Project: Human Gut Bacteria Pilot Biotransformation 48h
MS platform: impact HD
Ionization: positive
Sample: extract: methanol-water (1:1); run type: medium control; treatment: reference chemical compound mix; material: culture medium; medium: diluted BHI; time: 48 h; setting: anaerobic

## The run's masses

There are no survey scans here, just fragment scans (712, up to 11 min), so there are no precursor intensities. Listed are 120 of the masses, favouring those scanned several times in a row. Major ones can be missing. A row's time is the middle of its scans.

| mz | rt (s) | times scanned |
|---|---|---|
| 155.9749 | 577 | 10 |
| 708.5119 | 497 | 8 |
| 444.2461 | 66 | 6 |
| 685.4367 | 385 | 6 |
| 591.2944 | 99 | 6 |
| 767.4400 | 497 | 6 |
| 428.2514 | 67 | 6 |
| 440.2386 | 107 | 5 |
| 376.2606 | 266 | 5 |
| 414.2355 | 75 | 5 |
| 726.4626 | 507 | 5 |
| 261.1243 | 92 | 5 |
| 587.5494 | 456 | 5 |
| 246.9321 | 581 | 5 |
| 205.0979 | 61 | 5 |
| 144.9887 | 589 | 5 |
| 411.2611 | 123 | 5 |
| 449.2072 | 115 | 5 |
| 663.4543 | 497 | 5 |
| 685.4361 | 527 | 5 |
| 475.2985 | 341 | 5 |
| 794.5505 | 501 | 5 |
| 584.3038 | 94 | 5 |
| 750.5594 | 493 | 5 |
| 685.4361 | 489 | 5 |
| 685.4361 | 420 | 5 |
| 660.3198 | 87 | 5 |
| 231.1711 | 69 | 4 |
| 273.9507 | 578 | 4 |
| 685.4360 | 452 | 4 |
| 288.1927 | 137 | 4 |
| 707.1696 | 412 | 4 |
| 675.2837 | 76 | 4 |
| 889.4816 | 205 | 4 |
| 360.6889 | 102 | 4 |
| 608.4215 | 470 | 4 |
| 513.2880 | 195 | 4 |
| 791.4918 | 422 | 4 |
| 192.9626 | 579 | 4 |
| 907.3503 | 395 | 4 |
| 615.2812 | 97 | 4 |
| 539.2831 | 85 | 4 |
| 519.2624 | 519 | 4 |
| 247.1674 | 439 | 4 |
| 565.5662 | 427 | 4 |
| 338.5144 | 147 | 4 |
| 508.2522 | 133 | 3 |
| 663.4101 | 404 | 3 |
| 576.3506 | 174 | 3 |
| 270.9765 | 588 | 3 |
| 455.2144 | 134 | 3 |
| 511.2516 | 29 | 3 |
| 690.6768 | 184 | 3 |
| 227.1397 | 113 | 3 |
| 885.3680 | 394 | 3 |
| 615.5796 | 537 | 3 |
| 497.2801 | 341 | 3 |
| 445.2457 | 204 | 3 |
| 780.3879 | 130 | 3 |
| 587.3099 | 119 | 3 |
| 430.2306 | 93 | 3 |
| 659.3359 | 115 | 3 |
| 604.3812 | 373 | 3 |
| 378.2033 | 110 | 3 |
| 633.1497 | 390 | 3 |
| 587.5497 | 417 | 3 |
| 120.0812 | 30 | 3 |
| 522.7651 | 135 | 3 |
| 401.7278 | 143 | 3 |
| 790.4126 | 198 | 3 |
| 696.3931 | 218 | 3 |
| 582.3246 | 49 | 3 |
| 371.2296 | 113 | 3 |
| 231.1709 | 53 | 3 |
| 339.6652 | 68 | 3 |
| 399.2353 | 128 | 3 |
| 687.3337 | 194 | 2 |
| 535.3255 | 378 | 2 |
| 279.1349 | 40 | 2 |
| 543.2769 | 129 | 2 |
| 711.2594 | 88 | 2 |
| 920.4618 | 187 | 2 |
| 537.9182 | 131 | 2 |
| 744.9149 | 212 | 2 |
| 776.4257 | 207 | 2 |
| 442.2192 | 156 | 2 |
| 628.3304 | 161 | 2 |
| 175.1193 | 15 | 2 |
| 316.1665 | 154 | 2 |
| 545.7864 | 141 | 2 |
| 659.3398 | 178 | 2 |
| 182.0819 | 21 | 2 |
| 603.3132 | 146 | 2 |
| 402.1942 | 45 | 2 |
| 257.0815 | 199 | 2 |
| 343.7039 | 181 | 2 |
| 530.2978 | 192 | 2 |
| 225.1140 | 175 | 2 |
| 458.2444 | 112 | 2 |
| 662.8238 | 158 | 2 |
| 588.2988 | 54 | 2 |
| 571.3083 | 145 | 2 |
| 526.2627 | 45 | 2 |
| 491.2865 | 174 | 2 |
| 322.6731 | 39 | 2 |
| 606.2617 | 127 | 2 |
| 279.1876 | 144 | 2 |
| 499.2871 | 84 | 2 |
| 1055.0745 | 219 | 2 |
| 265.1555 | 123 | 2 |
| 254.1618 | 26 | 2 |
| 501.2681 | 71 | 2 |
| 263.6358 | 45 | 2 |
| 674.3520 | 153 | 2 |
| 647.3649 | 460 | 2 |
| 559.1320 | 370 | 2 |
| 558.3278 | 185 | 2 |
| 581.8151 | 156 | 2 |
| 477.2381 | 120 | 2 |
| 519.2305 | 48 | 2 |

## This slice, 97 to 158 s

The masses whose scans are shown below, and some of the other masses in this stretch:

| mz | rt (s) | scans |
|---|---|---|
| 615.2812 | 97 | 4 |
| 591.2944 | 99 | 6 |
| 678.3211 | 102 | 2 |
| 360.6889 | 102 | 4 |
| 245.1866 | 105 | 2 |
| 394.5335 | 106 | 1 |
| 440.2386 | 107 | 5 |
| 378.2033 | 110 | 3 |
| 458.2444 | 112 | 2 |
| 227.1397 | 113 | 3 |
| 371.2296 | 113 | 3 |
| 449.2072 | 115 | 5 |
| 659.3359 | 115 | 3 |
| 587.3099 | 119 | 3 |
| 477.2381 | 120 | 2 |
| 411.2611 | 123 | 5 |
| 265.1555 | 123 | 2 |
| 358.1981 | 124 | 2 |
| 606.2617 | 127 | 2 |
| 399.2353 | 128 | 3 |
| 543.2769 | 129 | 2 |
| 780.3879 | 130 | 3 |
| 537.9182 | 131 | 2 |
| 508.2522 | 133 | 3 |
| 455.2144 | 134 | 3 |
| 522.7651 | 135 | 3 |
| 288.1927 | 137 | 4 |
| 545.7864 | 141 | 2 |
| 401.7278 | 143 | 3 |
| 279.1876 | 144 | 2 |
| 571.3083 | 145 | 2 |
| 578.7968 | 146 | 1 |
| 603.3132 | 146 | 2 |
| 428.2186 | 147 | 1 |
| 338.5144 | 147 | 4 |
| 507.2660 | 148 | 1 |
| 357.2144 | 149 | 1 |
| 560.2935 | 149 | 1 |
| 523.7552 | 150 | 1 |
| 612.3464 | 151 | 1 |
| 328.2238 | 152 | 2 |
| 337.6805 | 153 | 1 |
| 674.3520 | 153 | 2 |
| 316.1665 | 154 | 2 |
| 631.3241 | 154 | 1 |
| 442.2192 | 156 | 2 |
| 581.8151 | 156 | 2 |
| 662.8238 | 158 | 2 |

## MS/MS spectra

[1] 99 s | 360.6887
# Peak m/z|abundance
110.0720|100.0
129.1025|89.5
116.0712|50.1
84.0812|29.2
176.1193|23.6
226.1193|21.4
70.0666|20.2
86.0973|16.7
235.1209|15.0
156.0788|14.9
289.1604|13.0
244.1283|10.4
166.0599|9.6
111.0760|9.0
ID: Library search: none. No confident formula. Low-mass fragments fit 116.0712 C5H10NO2+, 86.0973 C5H12N+, 84.0812 C5H10N+. Often a marker: 86.0973 (leucine or isoleucine immonium), 84.0812 (lysine or pipecolate immonium); isomers are possible.

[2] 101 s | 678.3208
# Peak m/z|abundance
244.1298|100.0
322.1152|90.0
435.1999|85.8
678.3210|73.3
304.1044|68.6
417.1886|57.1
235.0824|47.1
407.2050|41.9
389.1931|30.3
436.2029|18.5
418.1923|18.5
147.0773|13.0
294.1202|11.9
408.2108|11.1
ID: Best ion formula, uncertain: C29H44N9O10+. (p = 0.61).
Peak formulas, by exact mass: 147.0773 C5H11N2O3+; 244.1298 C10H18N3O4+; 678.3210 C29H44N9O10+ precursor

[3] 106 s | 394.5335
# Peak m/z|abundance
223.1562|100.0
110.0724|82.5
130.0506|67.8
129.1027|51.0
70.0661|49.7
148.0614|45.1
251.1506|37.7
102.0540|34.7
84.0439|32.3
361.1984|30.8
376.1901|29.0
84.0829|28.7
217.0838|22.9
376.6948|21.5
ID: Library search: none. No confident formula. Low-mass fragments fit 130.0506 C5H8NO3+, 84.0439 C4H6NO+, 70.0661 C4H8N+. Often a marker: 84.0439 (glutamate or glutamine fragment), 70.0661 (proline immonium); isomers are possible.

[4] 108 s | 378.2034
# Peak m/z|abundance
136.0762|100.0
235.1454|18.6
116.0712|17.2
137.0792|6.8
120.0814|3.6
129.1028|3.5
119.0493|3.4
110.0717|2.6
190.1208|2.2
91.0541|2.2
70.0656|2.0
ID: Likely Tyr-Val-Pro, CC(C)C(NC(=O)C(N)Cc1ccc(O)cc1)C(=O)N1CCCC1C(=O)O or a close isomer (C19H27N3O5, [M+H]+). (p = 0.78). Likely class: Carboxylic acids and derivatives.
Peak formulas, by exact mass: 116.0712 C5H10NO2+; 136.0762 C8H10NO+; 235.1454 C13H19N2O2+

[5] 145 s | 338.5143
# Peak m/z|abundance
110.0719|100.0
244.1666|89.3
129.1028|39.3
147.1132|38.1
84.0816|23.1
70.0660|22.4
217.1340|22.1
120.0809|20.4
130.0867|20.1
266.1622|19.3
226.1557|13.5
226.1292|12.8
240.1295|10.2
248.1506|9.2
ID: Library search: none. No confident formula. Low-mass fragments fit 129.1028 C6H13N2O+, 120.0809 C8H10N+, 84.0816 C5H10N+, 70.0660 C4H8N+. Often a marker: 120.0809 (phenylalanine immonium), 84.0816 (lysine or pipecolate immonium), 70.0660 (proline immonium); isomers are possible.

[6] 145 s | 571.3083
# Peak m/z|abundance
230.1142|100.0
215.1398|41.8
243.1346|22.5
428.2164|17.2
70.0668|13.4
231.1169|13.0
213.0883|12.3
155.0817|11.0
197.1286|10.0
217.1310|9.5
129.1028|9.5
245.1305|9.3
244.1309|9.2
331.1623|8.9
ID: Best ion formula, uncertain: C25H43N6O9+. (p = 0.57).
Candidates for C25H42N6O9 [M+H]+, with the chance of each: CCC(C)C(NC(=O)C(N)CCC(=O)O)C(=O)NC(C(=O)N1CCCC1C(=O)NC(CC(N)=O)C(=O)O)C(C)C, p=0.29; none of these, p=0.71
Peak formulas, by exact mass: 129.1028 C6H13N2O+; 155.0817 C7H11N2O2+; 197.1286 C10H17N2O2+; 215.1398 C10H19N2O3+; 217.1310 C8H17N4O3+; 230.1142 C9H16N3O4+; 243.1346 C11H19N2O4+; 244.1309 C10H18N3O4+; 245.1305 C14H17N2O2+; 331.1623 C13H23N4O6+; 428.2164 C18H30N5O7+

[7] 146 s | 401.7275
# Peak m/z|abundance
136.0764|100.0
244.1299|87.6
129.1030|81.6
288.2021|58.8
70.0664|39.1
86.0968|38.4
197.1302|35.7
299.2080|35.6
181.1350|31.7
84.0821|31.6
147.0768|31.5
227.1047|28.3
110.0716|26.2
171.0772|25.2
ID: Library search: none. No confident formula. Low-mass fragments fit 171.0772 C7H11N2O3+, 147.0768 C5H11N2O3+, 136.0764 C8H10NO+, 129.1030 C6H13N2O+, 110.0716 C5H8N3+, 86.0968 C5H12N+. Often a marker: 136.0764 (tyrosine immonium), 110.0716 (histidine immonium), 86.0968 (leucine or isoleucine immonium); isomers are possible.

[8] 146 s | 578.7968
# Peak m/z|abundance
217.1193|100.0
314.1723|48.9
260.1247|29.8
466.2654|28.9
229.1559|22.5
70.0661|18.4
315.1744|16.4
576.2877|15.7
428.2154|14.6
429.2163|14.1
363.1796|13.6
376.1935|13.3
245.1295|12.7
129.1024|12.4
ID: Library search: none. No confident formula. Low-mass fragments fit 70.0661 C4H8N+. Often a marker: 70.0661 (proline immonium); isomers are possible.

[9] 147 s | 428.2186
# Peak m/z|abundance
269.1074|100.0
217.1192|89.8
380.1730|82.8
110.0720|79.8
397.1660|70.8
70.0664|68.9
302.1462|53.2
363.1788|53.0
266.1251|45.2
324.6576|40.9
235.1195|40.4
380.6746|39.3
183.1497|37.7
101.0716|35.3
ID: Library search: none. No confident formula. Low-mass fragments fit 101.0716 C4H9N2O+.

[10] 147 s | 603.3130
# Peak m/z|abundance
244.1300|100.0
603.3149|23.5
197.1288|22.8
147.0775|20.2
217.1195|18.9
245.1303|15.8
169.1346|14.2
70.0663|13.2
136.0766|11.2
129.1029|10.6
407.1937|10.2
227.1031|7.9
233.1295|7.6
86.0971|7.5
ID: Likely CC(C)C(N)C(=O)N1CCCC1C(=O)NC(Cc1ccc(O)cc1)C(=O)N1CCCC1C(=O)NC(CCC(N)=O)C(=O)O or a close isomer (C29H42N6O8, [M+H]+). (p = 0.76).
Peak formulas, by exact mass: 70.0663 C4H8N+; 86.0971 C5H12N+; 129.1029 C6H13N2O+; 136.0766 C8H10NO+; 147.0775 C5H11N2O3+; 169.1346 C9H17N2O+; 197.1288 C10H17N2O2+; 227.1031 C10H15N2O4+; 233.1295 C13H17N2O2+; 244.1300 C10H18N3O4+; 245.1303 C14H17N2O2+; 407.1937 C19H27N4O6+; 603.3149 C29H43N6O8+ precursor

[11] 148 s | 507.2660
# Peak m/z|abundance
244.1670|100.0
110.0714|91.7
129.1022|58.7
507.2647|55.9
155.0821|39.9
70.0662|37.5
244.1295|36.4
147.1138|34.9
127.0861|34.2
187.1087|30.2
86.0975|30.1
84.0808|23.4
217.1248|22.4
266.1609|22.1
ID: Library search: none. No confident formula. Low-mass fragments fit 110.0714 C5H8N3+, 86.0975 C5H12N+, 84.0808 C5H10N+, 70.0662 C4H8N+. Often a marker: 110.0714 (histidine immonium), 86.0975 (leucine or isoleucine immonium), 84.0808 (lysine or pipecolate immonium); isomers are possible.

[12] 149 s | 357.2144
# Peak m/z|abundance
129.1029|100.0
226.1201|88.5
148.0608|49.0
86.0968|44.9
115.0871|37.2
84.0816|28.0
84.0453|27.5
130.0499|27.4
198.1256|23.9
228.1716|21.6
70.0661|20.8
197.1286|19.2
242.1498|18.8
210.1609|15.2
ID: Ion C16H29N4O5+, likely [M+H]+ of C16H28N4O5; structure open. (p = 0.84).
Peak formulas, by exact mass: 70.0661 C4H8N+; 84.0453 C4H6NO+; 84.0816 C5H10N+; 86.0968 C5H12N+; 115.0871 C5H11N2O+; 129.1029 C6H13N2O+; 130.0499 C5H8NO3+; 148.0608 C5H10NO4+; 197.1286 C10H17N2O2+; 210.1609 C11H20N3O+; 226.1201 C10H16N3O3+; 228.1716 C11H22N3O2+; 242.1498 C11H20N3O3+

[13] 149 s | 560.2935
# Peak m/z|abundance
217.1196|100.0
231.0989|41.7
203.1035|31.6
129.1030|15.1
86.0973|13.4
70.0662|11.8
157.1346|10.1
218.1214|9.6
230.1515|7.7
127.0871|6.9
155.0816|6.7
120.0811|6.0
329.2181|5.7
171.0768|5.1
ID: Ion C24H42N5O10+, likely [M+H]+ of C24H41N5O10; structure open. (p = 0.78).
Peak formulas, by exact mass: 70.0662 C4H8N+; 86.0973 C5H12N+; 120.0811 C8H10N+; 127.0871 C6H11N2O+; 129.1030 C6H13N2O+; 155.0816 C7H11N2O2+; 157.1346 C8H17N2O+; 171.0768 C7H11N2O3+; 203.1035 C8H15N2O4+; 217.1196 C9H17N2O4+; 230.1515 C10H20N3O3+; 231.0989 C9H15N2O5+; 329.2181 C15H29N4O4+

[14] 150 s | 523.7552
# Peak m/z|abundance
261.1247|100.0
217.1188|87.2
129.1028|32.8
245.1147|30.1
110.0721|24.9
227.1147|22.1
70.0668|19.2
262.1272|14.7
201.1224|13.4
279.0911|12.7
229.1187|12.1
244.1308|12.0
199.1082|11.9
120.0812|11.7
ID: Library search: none. No confident formula. Low-mass fragments fit 120.0812 C8H10N+.

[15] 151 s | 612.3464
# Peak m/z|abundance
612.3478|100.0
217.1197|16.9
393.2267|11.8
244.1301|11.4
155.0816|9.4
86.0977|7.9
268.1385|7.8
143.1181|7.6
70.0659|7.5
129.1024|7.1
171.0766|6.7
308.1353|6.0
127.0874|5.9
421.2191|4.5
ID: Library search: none. No confident formula. Low-mass fragments fit 171.0766 C7H11N2O3+, 127.0874 C6H11N2O+, 70.0659 C4H8N+. Often a marker: 70.0659 (proline immonium); isomers are possible.

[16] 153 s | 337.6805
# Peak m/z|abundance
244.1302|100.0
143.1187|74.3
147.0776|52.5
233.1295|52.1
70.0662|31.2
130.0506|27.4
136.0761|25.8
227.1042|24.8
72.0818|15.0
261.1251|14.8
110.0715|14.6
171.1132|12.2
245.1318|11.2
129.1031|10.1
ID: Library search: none. No confident formula. Low-mass fragments fit 130.0506 C5H8NO3+, 129.1031 C6H13N2O+, 110.0715 C5H8N3+, 72.0818 C4H10N+, 70.0662 C4H8N+. Often a marker: 70.0662 (proline immonium); isomers are possible.

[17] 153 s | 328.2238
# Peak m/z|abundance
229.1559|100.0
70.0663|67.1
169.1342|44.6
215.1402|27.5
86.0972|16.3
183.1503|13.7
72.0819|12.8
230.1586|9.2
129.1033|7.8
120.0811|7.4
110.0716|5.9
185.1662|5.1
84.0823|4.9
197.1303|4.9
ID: [M+H]+ of C16H29N3O4; a weak lead is Diprotin B, CC(C)CC(NC(=O)C1CCCN1C(=O)C(N)C(C)C)C(=O)O or something close to it. (p = 0.52).
Candidates for C16H29N3O4 [M+H]+, with the chance of each: Diprotin B, CC(C)CC(NC(=O)C1CCCN1C(=O)C(N)C(C)C)C(=O)O, p=0.30; CCC(C)C(NC(=O)C1CCCN1C(=O)C(N)C(C)C)C(=O)O, p=0.11; none of these, p=0.59
Peak formulas, by exact mass: 70.0663 C4H8N+; 72.0819 C4H10N+; 86.0972 C5H12N+; 110.0716 C5H8N3+; 120.0811 C8H10N+; 129.1033 C6H13N2O+; 169.1342 C9H17N2O+; 183.1503 C10H19N2O+; 185.1662 C10H21N2O+; 197.1303 C10H17N2O2+; 215.1402 C10H19N2O3+; 229.1559 C11H21N2O3+ loss of C5H9NO

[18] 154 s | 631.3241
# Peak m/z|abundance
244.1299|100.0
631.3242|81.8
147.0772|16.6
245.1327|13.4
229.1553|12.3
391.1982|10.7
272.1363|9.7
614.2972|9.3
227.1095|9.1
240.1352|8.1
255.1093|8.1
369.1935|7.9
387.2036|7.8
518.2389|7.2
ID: Ion C26H47N8O8S+, likely [M+H]+ of C26H46N8O8S; structure open. This scan alone may not settle the call. (p = 0.86).
Peak formulas, by exact mass: 147.0772 C5H11N2O3+; 229.1553 C11H21N2O3+; 240.1352 C11H18N3O3+; 244.1299 C10H18N3O4+; 518.2389 C20H36N7O7S+; 614.2972 C26H44N7O8S+ loss of NH3; 631.3242 C26H47N8O8S+ precursor

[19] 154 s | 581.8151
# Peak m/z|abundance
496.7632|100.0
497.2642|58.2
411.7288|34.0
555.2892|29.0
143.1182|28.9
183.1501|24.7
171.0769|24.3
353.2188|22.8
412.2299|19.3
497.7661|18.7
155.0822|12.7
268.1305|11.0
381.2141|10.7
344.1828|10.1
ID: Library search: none. No confident formula. Low-mass fragments fit 171.0769 C7H11N2O3+, 155.0822 C7H11N2O2+.

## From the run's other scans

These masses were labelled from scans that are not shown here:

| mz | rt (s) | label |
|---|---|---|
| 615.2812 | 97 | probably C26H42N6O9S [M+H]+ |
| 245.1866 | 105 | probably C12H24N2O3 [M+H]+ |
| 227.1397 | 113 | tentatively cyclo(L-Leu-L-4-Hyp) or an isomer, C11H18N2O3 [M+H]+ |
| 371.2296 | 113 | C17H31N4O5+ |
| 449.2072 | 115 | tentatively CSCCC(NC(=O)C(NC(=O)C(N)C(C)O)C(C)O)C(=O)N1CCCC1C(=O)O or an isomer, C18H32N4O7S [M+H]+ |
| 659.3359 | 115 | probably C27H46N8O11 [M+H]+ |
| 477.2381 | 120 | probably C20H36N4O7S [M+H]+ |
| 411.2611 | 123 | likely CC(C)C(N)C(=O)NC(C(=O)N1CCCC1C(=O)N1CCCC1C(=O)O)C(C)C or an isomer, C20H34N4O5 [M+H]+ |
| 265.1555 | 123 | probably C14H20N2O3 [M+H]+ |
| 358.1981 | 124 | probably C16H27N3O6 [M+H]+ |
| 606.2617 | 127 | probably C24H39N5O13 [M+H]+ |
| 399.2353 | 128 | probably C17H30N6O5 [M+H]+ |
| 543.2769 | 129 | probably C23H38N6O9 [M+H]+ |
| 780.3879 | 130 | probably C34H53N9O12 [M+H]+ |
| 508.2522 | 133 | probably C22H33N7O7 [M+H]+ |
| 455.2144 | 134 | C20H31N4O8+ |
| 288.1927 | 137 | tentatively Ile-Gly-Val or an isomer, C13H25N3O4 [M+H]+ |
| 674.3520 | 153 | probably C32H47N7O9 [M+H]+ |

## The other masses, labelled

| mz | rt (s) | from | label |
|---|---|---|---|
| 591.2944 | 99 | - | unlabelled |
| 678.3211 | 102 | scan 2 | tentatively C29H44N9O10+ |
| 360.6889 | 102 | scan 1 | unlabelled |
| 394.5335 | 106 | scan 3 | unlabelled |
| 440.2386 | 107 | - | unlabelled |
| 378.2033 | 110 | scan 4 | likely Tyr-Val-Pro or an isomer, C19H27N3O5 [M+H]+ |
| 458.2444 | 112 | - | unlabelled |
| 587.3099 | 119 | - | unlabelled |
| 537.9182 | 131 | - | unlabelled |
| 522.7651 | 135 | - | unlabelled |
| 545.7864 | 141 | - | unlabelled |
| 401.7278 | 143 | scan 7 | unlabelled |
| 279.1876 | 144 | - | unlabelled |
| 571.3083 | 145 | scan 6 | tentatively C25H43N6O9+ |
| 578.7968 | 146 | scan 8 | unlabelled |
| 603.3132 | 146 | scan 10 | likely CC(C)C(N)C(=O)N1CCCC1C(=O)NC(Cc1ccc(O)cc1)C(=O)N1CCCC1C(=O)NC(CCC(N)=O)C(=O)O or an isomer, C29H42N6O8 [M+H]+ |
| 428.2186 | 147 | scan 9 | unlabelled |
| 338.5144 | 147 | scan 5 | unlabelled |
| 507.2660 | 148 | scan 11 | unlabelled |
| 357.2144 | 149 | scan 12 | probably C16H28N4O5 [M+H]+ |
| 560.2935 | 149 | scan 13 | probably C24H41N5O10 [M+H]+ |
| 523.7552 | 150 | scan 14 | unlabelled |
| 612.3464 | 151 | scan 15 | unlabelled |
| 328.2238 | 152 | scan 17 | tentatively Diprotin B or an isomer, C16H29N3O4 [M+H]+ |
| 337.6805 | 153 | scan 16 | unlabelled |
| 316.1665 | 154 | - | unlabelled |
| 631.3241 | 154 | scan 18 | probably C26H46N8O8S [M+H]+ |
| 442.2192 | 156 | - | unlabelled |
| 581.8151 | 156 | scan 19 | unlabelled |
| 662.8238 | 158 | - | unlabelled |